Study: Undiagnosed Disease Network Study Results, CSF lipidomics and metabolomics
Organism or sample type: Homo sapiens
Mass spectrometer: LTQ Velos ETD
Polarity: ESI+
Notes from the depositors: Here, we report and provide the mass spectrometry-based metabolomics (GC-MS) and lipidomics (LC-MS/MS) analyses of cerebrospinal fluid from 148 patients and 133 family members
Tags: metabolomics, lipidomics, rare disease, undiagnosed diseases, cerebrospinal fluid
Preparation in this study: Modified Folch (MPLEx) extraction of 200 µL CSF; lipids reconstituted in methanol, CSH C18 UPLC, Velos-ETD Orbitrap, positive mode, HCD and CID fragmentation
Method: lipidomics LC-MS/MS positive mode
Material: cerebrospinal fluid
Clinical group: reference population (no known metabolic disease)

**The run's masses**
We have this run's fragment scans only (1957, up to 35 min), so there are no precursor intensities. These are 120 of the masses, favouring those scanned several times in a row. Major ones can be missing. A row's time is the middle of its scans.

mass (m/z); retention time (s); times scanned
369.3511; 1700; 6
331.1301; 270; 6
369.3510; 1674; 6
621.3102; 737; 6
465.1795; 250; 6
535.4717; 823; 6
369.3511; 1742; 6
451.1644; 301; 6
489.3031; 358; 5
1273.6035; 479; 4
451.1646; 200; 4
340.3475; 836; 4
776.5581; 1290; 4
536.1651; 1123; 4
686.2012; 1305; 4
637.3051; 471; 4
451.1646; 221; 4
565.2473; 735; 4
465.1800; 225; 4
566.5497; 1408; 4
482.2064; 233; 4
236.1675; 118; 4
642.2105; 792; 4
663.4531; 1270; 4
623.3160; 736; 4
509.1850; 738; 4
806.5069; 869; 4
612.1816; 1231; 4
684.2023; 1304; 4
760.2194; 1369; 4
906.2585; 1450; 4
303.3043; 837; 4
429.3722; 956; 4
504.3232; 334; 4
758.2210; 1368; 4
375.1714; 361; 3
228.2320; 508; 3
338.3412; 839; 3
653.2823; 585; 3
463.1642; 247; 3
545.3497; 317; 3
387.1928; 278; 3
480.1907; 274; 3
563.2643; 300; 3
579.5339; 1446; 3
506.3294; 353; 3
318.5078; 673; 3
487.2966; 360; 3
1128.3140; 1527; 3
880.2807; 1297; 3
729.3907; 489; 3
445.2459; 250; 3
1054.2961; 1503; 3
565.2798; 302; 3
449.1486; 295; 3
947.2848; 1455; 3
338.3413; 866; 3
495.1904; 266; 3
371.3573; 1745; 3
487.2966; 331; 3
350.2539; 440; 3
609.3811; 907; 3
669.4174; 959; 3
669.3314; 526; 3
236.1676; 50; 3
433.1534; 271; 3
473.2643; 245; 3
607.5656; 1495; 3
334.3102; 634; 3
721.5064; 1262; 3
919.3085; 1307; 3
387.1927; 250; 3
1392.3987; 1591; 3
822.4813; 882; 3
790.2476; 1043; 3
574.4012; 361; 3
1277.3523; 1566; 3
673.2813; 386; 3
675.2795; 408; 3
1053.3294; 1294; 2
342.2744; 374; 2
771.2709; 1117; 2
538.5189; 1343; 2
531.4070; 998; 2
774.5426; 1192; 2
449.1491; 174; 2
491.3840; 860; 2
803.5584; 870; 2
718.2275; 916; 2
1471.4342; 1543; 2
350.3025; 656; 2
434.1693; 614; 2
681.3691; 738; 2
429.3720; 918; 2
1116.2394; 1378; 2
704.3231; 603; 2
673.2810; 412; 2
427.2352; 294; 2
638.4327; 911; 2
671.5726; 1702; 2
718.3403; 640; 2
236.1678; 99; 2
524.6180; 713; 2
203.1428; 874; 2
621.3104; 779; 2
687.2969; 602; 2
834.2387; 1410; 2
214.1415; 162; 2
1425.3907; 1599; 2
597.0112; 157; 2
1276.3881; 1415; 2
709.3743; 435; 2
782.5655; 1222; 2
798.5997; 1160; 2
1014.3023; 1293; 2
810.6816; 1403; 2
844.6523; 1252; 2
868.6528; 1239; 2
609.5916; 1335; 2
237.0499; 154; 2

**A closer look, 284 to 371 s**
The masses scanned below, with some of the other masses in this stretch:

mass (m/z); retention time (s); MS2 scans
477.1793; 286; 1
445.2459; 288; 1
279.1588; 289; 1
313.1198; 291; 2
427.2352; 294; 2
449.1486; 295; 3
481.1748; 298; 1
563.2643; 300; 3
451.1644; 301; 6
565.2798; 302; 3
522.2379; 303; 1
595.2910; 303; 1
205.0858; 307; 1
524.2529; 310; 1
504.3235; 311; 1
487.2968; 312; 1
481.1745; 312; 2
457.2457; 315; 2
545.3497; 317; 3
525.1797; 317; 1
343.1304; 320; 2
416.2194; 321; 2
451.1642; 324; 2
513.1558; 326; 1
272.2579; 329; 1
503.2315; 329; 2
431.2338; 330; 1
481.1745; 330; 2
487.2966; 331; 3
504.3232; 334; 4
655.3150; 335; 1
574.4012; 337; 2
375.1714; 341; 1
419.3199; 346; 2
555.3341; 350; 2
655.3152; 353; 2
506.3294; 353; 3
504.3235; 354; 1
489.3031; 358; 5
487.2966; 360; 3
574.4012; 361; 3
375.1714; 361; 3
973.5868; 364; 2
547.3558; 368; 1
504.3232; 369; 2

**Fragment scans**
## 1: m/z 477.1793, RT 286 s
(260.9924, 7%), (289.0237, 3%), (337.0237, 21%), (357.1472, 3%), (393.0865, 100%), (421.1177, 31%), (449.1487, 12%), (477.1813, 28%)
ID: Mass differences fit C2H4 to 449.1487, C4H8 to 421.1177. Ranked ion formulas (unconfirmed): C21H35O8P2+, score 0.40; C22H29N4O6S+, score 0.17; C26H31NaO5P+, score 0.09. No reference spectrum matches.

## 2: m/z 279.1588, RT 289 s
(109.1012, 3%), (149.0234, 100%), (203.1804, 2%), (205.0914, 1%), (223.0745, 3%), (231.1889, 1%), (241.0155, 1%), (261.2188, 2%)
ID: Tentatively Dibutyl phthalate, CCCCOC(=O)c1ccccc1C(=O)OCCCC or a related isomer (C16H22O4, [M+H]+). (p = 0.52). Likely class: Benzene and substituted derivatives.
Fragment ions: 149.0234 = C8H5O3+

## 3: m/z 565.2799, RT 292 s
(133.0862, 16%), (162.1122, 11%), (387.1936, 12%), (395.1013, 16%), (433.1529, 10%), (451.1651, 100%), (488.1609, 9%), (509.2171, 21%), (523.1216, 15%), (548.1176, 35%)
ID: Mass differences fit C4H8 to 509.2171. Fragments with one fitting formula: 162.1122 C7H16NO3+, 133.0862 C6H13O3+. Commonly read as 133.0862 (polyethylene glycol unit), though other structures fit. Formula: undetermined. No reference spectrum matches.

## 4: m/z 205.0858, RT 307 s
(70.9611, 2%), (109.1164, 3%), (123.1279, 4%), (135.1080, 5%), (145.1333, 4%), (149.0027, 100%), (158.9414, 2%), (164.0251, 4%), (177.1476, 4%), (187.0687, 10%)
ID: Tentative composition C12H13O3+. This scan alone may not settle the call. Some main peaks are unassigned, so the spectrum may be mixed.

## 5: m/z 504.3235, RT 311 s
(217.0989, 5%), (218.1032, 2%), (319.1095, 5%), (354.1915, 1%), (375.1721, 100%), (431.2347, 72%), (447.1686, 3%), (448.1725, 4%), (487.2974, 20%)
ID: Tentative composition C29H47NO4P+. (p = 0.59).
Fragment ions: 217.0989 = C10H18O3P+; 319.1095 = C17H20O4P+; 375.1721 = C21H28O4P+; 431.2347 = C25H36O4P+ loss of C4H11N; 487.2974 = C29H44O4P+ loss of NH3
Possible structures for C29H43O4P [M+NH4]+ (probability): CC(C)(C)c1cc2c(c(C(C)(C)C)c1)OP(=O)(O)Oc1c(cc(C(C)(C)C)cc1C(C)(C)C)C2: 0.47; not listed: 0.53

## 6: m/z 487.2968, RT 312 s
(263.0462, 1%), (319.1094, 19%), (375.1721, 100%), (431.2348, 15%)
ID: Tentatively CC(C)(C)c1cc2c(c(C(C)(C)C)c1)OP(=O)(O)Oc1c(cc(C(C)(C)C)cc1C(C)(C)C)C2 (C29H43O4P, [M+H]+). (p = 0.54). Likely class: Organic phosphoric acids and derivatives.
Fragment ions: 319.1094 = C17H20O4P+; 375.1721 = C21H28O4P+; 431.2348 = C25H36O4P+ loss of C4H8
Possible structures for C29H43O4P [M+H]+ (probability): CC(C)(C)c1cc2c(c(C(C)(C)C)c1)OP(=O)(O)Oc1c(cc(C(C)(C)C)cc1C(C)(C)C)C2: 0.54; CC(C)(C)c1ccc2c(C(C)(C)C)c1Cc1c(C(C)(C)C)ccc(c1C(C)(C)C)OP(=O)(O)O2: 0.04; COP1(=O)Oc2c(cc(C(C)(C)C)cc2C(C)(C)C)-c2cc(C(C)(C)C)cc(C(C)(C)C)c2O1: 0.04; CC(C)(C)c1cc2c(c(C(C)(C)C)c1)Cc1c(cc(C(C)(C)C)cc1C(C)(C)C)OP(=O)(O)O2: 0.04; not listed: 0.34

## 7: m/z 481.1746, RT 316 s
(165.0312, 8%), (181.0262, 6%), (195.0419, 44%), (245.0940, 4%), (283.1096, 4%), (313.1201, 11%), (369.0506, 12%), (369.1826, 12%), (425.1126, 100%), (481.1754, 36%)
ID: Mass differences fit C4H8 to 425.1126. Ranked ion formulas (unconfirmed): C20H35O9P2+, score 0.44; C25H31NaO6P+, score 0.21. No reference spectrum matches.

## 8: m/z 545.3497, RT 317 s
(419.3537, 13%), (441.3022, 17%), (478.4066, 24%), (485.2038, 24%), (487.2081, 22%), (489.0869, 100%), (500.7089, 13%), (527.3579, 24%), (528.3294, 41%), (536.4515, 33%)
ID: Tentative composition C31H50N2O4P+. Another ion of the same compound would help confirm this. Some main peaks are unassigned, so the spectrum may be mixed.

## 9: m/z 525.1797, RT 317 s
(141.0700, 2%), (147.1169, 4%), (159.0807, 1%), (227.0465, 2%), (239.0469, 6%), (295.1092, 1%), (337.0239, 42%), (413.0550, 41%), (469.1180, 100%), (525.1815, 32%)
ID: Tentative composition C25H35O8P2+. (p = 0.67).
Fragment ions: 147.1169 = C11H15+; 239.0469 = C11H12O4P+; 337.0239 = C11H15O8P2+; 413.0550 = C17H19O8P2+; 469.1180 = C21H27O8P2+ loss of C4H8; 525.1815 = C25H35O8P2+ precursor
Possible structures for C25H34O8P2 [M+H]+ (probability): CC(C)(C)c1ccc(OP2(=O)OCC3(COP(=O)(Oc4ccccc4)OC3)CO2)c(C(C)(C)C)c1 (in silico): 0.13; not listed: 0.87

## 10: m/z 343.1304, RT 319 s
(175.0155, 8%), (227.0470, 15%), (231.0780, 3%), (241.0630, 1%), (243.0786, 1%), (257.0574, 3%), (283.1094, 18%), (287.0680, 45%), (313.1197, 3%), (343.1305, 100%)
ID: Mass differences fit C4H8 to 287.0680, C2H4O2 to 283.1094. Ranked ion formulas (unconfirmed): C16H24O6P+, score 0.75; C21H20NaO3+, score 0.20. If right, neutral C16H23O6P, [M+H]+. If C16H24O6P+: assigned ions: 313.1197 C15H22O5P+, 287.0680 C12H16O6P+, 283.1094 C14H20O4P+, 257.0574 C11H14O5P+, 231.0780 C10H16O4P+, 227.0470 C10H12O4P+, 175.0155 C6H8O4P+. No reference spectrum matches.

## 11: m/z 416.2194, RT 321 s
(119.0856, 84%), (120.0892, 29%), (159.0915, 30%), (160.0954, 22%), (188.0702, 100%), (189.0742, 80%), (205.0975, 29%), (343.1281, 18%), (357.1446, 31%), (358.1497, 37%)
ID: Fragments with one fitting formula: 159.0915 C10H11N2+, 119.0856 C9H11+. Commonly read as 159.0915 (tryptophan immonium), though other structures fit. Formula: undetermined. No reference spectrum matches.

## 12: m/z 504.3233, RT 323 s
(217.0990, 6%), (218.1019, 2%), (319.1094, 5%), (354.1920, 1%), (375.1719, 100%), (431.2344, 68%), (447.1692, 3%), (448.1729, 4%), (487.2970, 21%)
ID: Tentative composition C29H47NO4P+. (p = 0.59).
Fragment ions: 217.0990 = C10H18O3P+; 319.1094 = C17H20O4P+; 375.1719 = C21H28O4P+; 431.2344 = C25H36O4P+ loss of C4H11N; 487.2970 = C29H44O4P+ loss of NH3
Possible structures for C29H43O4P [M+NH4]+ (probability): CC(C)(C)c1cc2c(c(C(C)(C)C)c1)OP(=O)(O)Oc1c(cc(C(C)(C)C)cc1C(C)(C)C)C2: 0.47; not listed: 0.53

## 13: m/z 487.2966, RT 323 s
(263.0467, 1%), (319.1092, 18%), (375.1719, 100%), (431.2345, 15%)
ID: Tentatively CC(C)(C)c1cc2c(c(C(C)(C)C)c1)OP(=O)(O)Oc1c(cc(C(C)(C)C)cc1C(C)(C)C)C2 (C29H43O4P, [M+H]+). (p = 0.54). Likely class: Organic phosphoric acids and derivatives.
Fragment ions: 319.1092 = C17H20O4P+; 375.1719 = C21H28O4P+; 431.2345 = C25H36O4P+ loss of C4H8
Possible structures for C29H43O4P [M+H]+ (probability): CC(C)(C)c1cc2c(c(C(C)(C)C)c1)OP(=O)(O)Oc1c(cc(C(C)(C)C)cc1C(C)(C)C)C2: 0.54; CC(C)(C)c1ccc2c(C(C)(C)C)c1Cc1c(C(C)(C)C)ccc(c1C(C)(C)C)OP(=O)(O)O2: 0.04; COP1(=O)Oc2c(cc(C(C)(C)C)cc2C(C)(C)C)-c2cc(C(C)(C)C)cc(C(C)(C)C)c2O1: 0.04; CC(C)(C)c1cc2c(c(C(C)(C)C)c1)Cc1c(cc(C(C)(C)C)cc1C(C)(C)C)OP(=O)(O)O2: 0.04; not listed: 0.34

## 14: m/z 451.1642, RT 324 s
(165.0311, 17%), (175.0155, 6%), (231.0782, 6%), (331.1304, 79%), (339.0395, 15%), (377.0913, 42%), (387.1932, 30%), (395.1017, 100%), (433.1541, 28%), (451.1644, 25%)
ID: Mass differences fit H2O to 433.1541, C4H8 to 395.1017. Ranked ion formulas (unconfirmed): C19H33O8P2+, score 0.70; C24H29NaO5P+, score 0.12. If right, neutral C19H32O8P2, [M+H]+. If C19H33O8P2+: peaks explained: 433.1541 C19H31O7P2+, 395.1017 C15H25O8P2+, 377.0913 C15H23O7P2+, 339.0395 C11H17O8P2+, 231.0782 C10H16O4P+, 175.0155 C6H8O4P+, 165.0311 C5H10O4P+. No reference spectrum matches.

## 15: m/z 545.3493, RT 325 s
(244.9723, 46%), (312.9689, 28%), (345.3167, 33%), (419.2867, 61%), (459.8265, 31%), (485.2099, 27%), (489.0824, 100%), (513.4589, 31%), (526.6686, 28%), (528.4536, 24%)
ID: Tentative composition C31H50N2O4P+. Another ion of the same compound would help confirm this. Some main peaks are unassigned, so the spectrum may be mixed.

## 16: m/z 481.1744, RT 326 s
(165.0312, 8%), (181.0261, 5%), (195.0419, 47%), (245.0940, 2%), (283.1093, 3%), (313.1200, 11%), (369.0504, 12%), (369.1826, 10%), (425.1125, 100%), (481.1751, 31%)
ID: Mass differences fit C4H8 to 425.1125. Ranked ion formulas (unconfirmed): C20H35O9P2+, score 0.44; C25H31NaO6P+, score 0.20. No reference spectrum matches.

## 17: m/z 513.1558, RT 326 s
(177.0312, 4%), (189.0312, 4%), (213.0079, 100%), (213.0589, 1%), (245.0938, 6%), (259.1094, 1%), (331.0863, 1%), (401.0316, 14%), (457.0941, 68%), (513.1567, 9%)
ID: Mass differences fit C4H8 to 457.0941. Ranked ion formulas (unconfirmed): C26H26N4NaO4S+, score 0.12. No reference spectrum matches.

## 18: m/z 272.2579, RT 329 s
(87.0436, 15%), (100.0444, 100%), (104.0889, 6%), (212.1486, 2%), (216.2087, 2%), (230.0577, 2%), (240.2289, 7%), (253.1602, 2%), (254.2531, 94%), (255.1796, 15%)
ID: Tentative composition C16H34NO2+.

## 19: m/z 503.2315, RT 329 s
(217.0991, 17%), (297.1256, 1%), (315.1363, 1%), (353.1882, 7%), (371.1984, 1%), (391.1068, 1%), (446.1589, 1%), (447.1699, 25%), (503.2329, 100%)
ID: Mass differences fit C4H8 to 447.1699. Ranked ion formulas (unconfirmed): C24H41O7P2+, score 0.67. If right, neutral C24H40O7P2, [M+H]+. If C24H41O7P2+: fragments: 447.1699 C20H33O7P2+, 353.1882 C19H30O4P+, 217.0991 C10H18O3P+. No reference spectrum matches.

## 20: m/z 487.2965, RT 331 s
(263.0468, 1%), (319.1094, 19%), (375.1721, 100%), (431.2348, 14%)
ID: Tentatively CC(C)(C)c1cc2c(c(C(C)(C)C)c1)OP(=O)(O)Oc1c(cc(C(C)(C)C)cc1C(C)(C)C)C2 (C29H43O4P, [M+H]+). (p = 0.54). Likely class: Organic phosphoric acids and derivatives.
Fragment ions: 319.1094 = C17H20O4P+; 375.1721 = C21H28O4P+; 431.2348 = C25H36O4P+ loss of C4H8
Possible structures for C29H43O4P [M+H]+ (probability): CC(C)(C)c1cc2c(c(C(C)(C)C)c1)OP(=O)(O)Oc1c(cc(C(C)(C)C)cc1C(C)(C)C)C2: 0.54; CC(C)(C)c1ccc2c(C(C)(C)C)c1Cc1c(C(C)(C)C)ccc(c1C(C)(C)C)OP(=O)(O)O2: 0.04; COP1(=O)Oc2c(cc(C(C)(C)C)cc2C(C)(C)C)-c2cc(C(C)(C)C)cc(C(C)(C)C)c2O1: 0.04; CC(C)(C)c1cc2c(c(C(C)(C)C)c1)Cc1c(cc(C(C)(C)C)cc1C(C)(C)C)OP(=O)(O)O2: 0.04; not listed: 0.34

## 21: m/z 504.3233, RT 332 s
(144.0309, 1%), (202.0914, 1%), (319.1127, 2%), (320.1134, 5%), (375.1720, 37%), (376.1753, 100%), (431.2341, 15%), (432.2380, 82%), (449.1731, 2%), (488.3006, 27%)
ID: Comes out with scan 13, and the two masses fit one molecule, C29H43O4P, as [M+H]+ there and [M+NH4]+ here. That would make the ion C29H47NO4P+.

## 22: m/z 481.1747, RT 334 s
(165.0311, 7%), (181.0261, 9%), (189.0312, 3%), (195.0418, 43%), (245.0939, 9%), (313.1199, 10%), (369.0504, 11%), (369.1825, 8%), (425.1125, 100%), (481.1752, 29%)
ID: Mass differences fit C4H8 to 425.1125. Ranked ion formulas (unconfirmed): C20H35O9P2+, score 0.44; C25H31NaO6P+, score 0.21. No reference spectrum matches.

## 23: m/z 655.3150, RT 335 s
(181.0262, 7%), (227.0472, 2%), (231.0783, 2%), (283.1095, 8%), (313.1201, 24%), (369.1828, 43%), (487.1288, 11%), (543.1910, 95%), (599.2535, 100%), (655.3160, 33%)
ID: Mass differences fit C4H8 to 599.2535. Ranked ion formulas (unconfirmed): C33H53O9P2+, score 0.30; C38H49NaO6P+, score 0.08. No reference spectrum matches.

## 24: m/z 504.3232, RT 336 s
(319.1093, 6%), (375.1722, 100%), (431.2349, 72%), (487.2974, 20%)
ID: This mass peaks at the same time as that of scan 13, and the two masses fit one molecule, C29H43O4P, as [M+H]+ there and [M+NH4]+ here. That would make the ion C29H47NO4P+.
Fragment ions: 319.1093 = C17H20O4P+; 375.1722 = C21H28O4P+; 431.2349 = C25H36O4P+ loss of C4H11N; 487.2974 = C29H44O4P+ loss of NH3
Possible structures for C29H43O4P [M+NH4]+ (probability): CC(C)(C)c1cc2c(c(C(C)(C)C)c1)OP(=O)(O)Oc1c(cc(C(C)(C)C)cc1C(C)(C)C)C2: 0.47; not listed: 0.53

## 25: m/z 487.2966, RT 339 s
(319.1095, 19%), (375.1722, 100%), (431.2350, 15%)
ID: Tentatively CC(C)(C)c1cc2c(c(C(C)(C)C)c1)OP(=O)(O)Oc1c(cc(C(C)(C)C)cc1C(C)(C)C)C2 (C29H43O4P, [M+H]+). (p = 0.53). Likely class: Organic phosphoric acids and derivatives.
Fragment ions: 319.1095 = C17H20O4P+; 375.1722 = C21H28O4P+; 431.2350 = C25H36O4P+ loss of C4H8
Possible structures for C29H43O4P [M+H]+ (probability): CC(C)(C)c1cc2c(c(C(C)(C)C)c1)OP(=O)(O)Oc1c(cc(C(C)(C)C)cc1C(C)(C)C)C2: 0.53; CC(C)(C)c1ccc2c(C(C)(C)C)c1Cc1c(C(C)(C)C)ccc(c1C(C)(C)C)OP(=O)(O)O2: 0.04; COP1(=O)Oc2c(cc(C(C)(C)C)cc2C(C)(C)C)-c2cc(C(C)(C)C)cc(C(C)(C)C)c2O1: 0.04; CC(C)(C)c1cc2c(c(C(C)(C)C)c1)Cc1c(cc(C(C)(C)C)cc1C(C)(C)C)OP(=O)(O)O2: 0.04; not listed: 0.35

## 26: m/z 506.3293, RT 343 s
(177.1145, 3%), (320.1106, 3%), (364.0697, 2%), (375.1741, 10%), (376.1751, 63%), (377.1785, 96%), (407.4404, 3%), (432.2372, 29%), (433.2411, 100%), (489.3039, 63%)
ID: Tentative composition C29H47NO4P+. The selected precursor is its M+2 isotope peak.

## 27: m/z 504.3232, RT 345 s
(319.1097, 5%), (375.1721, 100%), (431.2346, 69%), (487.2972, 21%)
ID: This mass peaks at the same time as that of scan 13, and the two masses fit one molecule, C29H43O4P, as [M+H]+ there and [M+NH4]+ here. So this ion is probably C29H47NO4P+.
Fragment ions: 319.1097 = C17H20O4P+; 375.1721 = C21H28O4P+; 431.2346 = C25H36O4P+ loss of C4H11N; 487.2972 = C29H44O4P+ loss of NH3
Possible structures for C29H43O4P [M+NH4]+ (probability): CC(C)(C)c1cc2c(c(C(C)(C)C)c1)OP(=O)(O)Oc1c(cc(C(C)(C)C)cc1C(C)(C)C)C2: 0.47; not listed: 0.53

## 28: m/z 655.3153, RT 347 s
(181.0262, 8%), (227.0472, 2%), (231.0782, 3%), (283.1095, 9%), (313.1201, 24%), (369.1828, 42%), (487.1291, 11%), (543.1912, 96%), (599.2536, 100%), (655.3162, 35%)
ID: Mass differences fit C4H8 to 599.2536. Ranked ion formulas (unconfirmed): C33H53O9P2+, score 0.30. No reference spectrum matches.

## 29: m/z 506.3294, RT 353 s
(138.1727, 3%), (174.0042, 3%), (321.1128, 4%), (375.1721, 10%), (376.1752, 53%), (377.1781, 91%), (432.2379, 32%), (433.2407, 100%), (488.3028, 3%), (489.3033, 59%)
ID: Tentative composition C29H47NO4P+. The selected precursor is its M+2 isotope peak.

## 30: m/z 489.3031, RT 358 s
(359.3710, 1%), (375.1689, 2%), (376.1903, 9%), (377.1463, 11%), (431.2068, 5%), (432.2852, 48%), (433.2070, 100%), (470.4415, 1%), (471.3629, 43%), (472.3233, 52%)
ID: Tentative composition C29H44O4P+. The selected precursor is its M+2 isotope peak.

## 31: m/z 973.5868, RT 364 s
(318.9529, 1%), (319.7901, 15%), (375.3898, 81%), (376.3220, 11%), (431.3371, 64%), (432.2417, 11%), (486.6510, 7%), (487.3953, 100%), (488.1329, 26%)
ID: Tentative composition C58H87O8P2+. This scan alone may not settle the call.

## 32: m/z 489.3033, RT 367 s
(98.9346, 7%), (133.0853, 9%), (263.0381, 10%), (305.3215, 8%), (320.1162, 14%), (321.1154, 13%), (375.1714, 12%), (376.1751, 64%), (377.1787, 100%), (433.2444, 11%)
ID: Tentative composition C29H44O4P+. The selected precursor is its M+2 isotope peak.

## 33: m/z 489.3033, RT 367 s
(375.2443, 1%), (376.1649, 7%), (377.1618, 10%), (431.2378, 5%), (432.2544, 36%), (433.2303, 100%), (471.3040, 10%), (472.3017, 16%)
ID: Tentative composition C29H44O4P+. The selected precursor is its M+2 isotope peak.

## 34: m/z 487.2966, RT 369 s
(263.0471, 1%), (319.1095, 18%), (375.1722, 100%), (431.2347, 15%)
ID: Tentatively CC(C)(C)c1cc2c(c(C(C)(C)C)c1)OP(=O)(O)Oc1c(cc(C(C)(C)C)cc1C(C)(C)C)C2 (C29H43O4P, [M+H]+). (p = 0.54). Likely class: Organic phosphoric acids and derivatives.
Fragment ions: 319.1095 = C17H20O4P+; 375.1722 = C21H28O4P+; 431.2347 = C25H36O4P+ loss of C4H8
Possible structures for C29H43O4P [M+H]+ (probability): CC(C)(C)c1cc2c(c(C(C)(C)C)c1)OP(=O)(O)Oc1c(cc(C(C)(C)C)cc1C(C)(C)C)C2: 0.54; CC(C)(C)c1ccc2c(C(C)(C)C)c1Cc1c(C(C)(C)C)ccc(c1C(C)(C)C)OP(=O)(O)O2: 0.04; COP1(=O)Oc2c(cc(C(C)(C)C)cc2C(C)(C)C)-c2cc(C(C)(C)C)cc(C(C)(C)C)c2O1: 0.04; CC(C)(C)c1cc2c(c(C(C)(C)C)c1)Cc1c(cc(C(C)(C)C)cc1C(C)(C)C)OP(=O)(O)O2: 0.04; not listed: 0.34

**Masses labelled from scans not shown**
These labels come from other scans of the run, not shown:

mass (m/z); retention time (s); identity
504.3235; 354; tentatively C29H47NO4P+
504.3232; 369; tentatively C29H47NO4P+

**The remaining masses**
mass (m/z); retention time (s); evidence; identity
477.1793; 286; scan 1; unlabelled
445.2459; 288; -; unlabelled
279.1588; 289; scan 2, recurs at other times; tentatively Dibutyl phthalate or an isomer, C16H22O4 [M+H]+, usually a lab contaminant (perhaps background, or a peak's tail)
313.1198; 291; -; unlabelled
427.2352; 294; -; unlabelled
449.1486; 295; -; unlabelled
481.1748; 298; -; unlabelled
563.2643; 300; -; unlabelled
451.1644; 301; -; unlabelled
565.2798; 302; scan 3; unlabelled
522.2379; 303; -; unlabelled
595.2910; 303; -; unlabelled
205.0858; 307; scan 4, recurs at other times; tentatively C12H13O3+ (the spectrum may be mixed) (perhaps background, or a peak's tail)
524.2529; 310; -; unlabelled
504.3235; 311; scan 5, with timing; probably [M+NH4]+ of the molecule that gives 487.2968 (C29H43O4P), usually a lab contaminant
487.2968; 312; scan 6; tentatively CC(C)(C)c1cc2c(c(C(C)(C)C)c1)OP(=O)(O)Oc1c(cc(C(C)(C)C)cc1C(C)(C)C)C2, C29H43O4P [M+H]+, usually a lab contaminant
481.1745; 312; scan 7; unlabelled
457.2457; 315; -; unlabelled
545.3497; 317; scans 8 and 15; tentatively C31H50N2O4P+ (the spectrum may be mixed)
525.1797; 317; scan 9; tentatively C25H35O8P2+
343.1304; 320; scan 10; unlabelled
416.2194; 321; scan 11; unlabelled
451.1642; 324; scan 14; unlabelled
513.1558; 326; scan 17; unlabelled
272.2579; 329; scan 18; tentatively C16H34NO2+
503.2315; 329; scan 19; unlabelled
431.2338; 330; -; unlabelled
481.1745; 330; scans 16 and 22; unlabelled
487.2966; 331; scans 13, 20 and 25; tentatively CC(C)(C)c1cc2c(c(C(C)(C)C)c1)OP(=O)(O)Oc1c(cc(C(C)(C)C)cc1C(C)(C)C)C2, C29H43O4P [M+H]+, usually a lab contaminant
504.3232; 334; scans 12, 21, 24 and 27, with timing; probably [M+NH4]+ of the molecule that gives 487.2966 (C29H43O4P), usually a lab contaminant
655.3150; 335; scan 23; unlabelled
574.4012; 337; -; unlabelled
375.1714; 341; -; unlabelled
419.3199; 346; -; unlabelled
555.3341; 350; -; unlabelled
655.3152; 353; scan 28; unlabelled
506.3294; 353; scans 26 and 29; perhaps an isotope peak of C29H47NO4P+
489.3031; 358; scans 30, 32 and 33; perhaps an isotope peak of C29H44O4P+
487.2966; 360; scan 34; tentatively CC(C)(C)c1cc2c(c(C(C)(C)C)c1)OP(=O)(O)Oc1c(cc(C(C)(C)C)cc1C(C)(C)C)C2, C29H43O4P [M+H]+, usually a lab contaminant
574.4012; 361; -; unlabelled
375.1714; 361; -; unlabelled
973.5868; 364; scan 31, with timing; probably [2M+H]+ of the molecule that gives 487.2966 (C29H43O4P), usually a lab contaminant
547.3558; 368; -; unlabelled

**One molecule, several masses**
- At 312 s, 2 masses probably come from one molecule, tentatively CC(C)(C)c1cc2c(c(C(C)(C)C)c1)OP(=O)(O)Oc1c(cc(C(C)(C)C)cc1C(C)(C)C)C2 (C29H43O4P), usually a lab contaminant: 487.2968 [M+H]+ and 504.3235 [M+NH4]+.
- At 331 s, 2 masses probably come from one molecule, tentatively CC(C)(C)c1cc2c(c(C(C)(C)C)c1)OP(=O)(O)Oc1c(cc(C(C)(C)C)cc1C(C)(C)C)C2 (C29H43O4P), usually a lab contaminant: 487.2966 [M+H]+ and 504.3232 [M+NH4]+.
- At 360 s, 2 masses probably come from one molecule, tentatively CC(C)(C)c1cc2c(c(C(C)(C)C)c1)OP(=O)(O)Oc1c(cc(C(C)(C)C)cc1C(C)(C)C)C2 (C29H43O4P), usually a lab contaminant: 487.2966 [M+H]+ and 973.5868 [2M+H]+.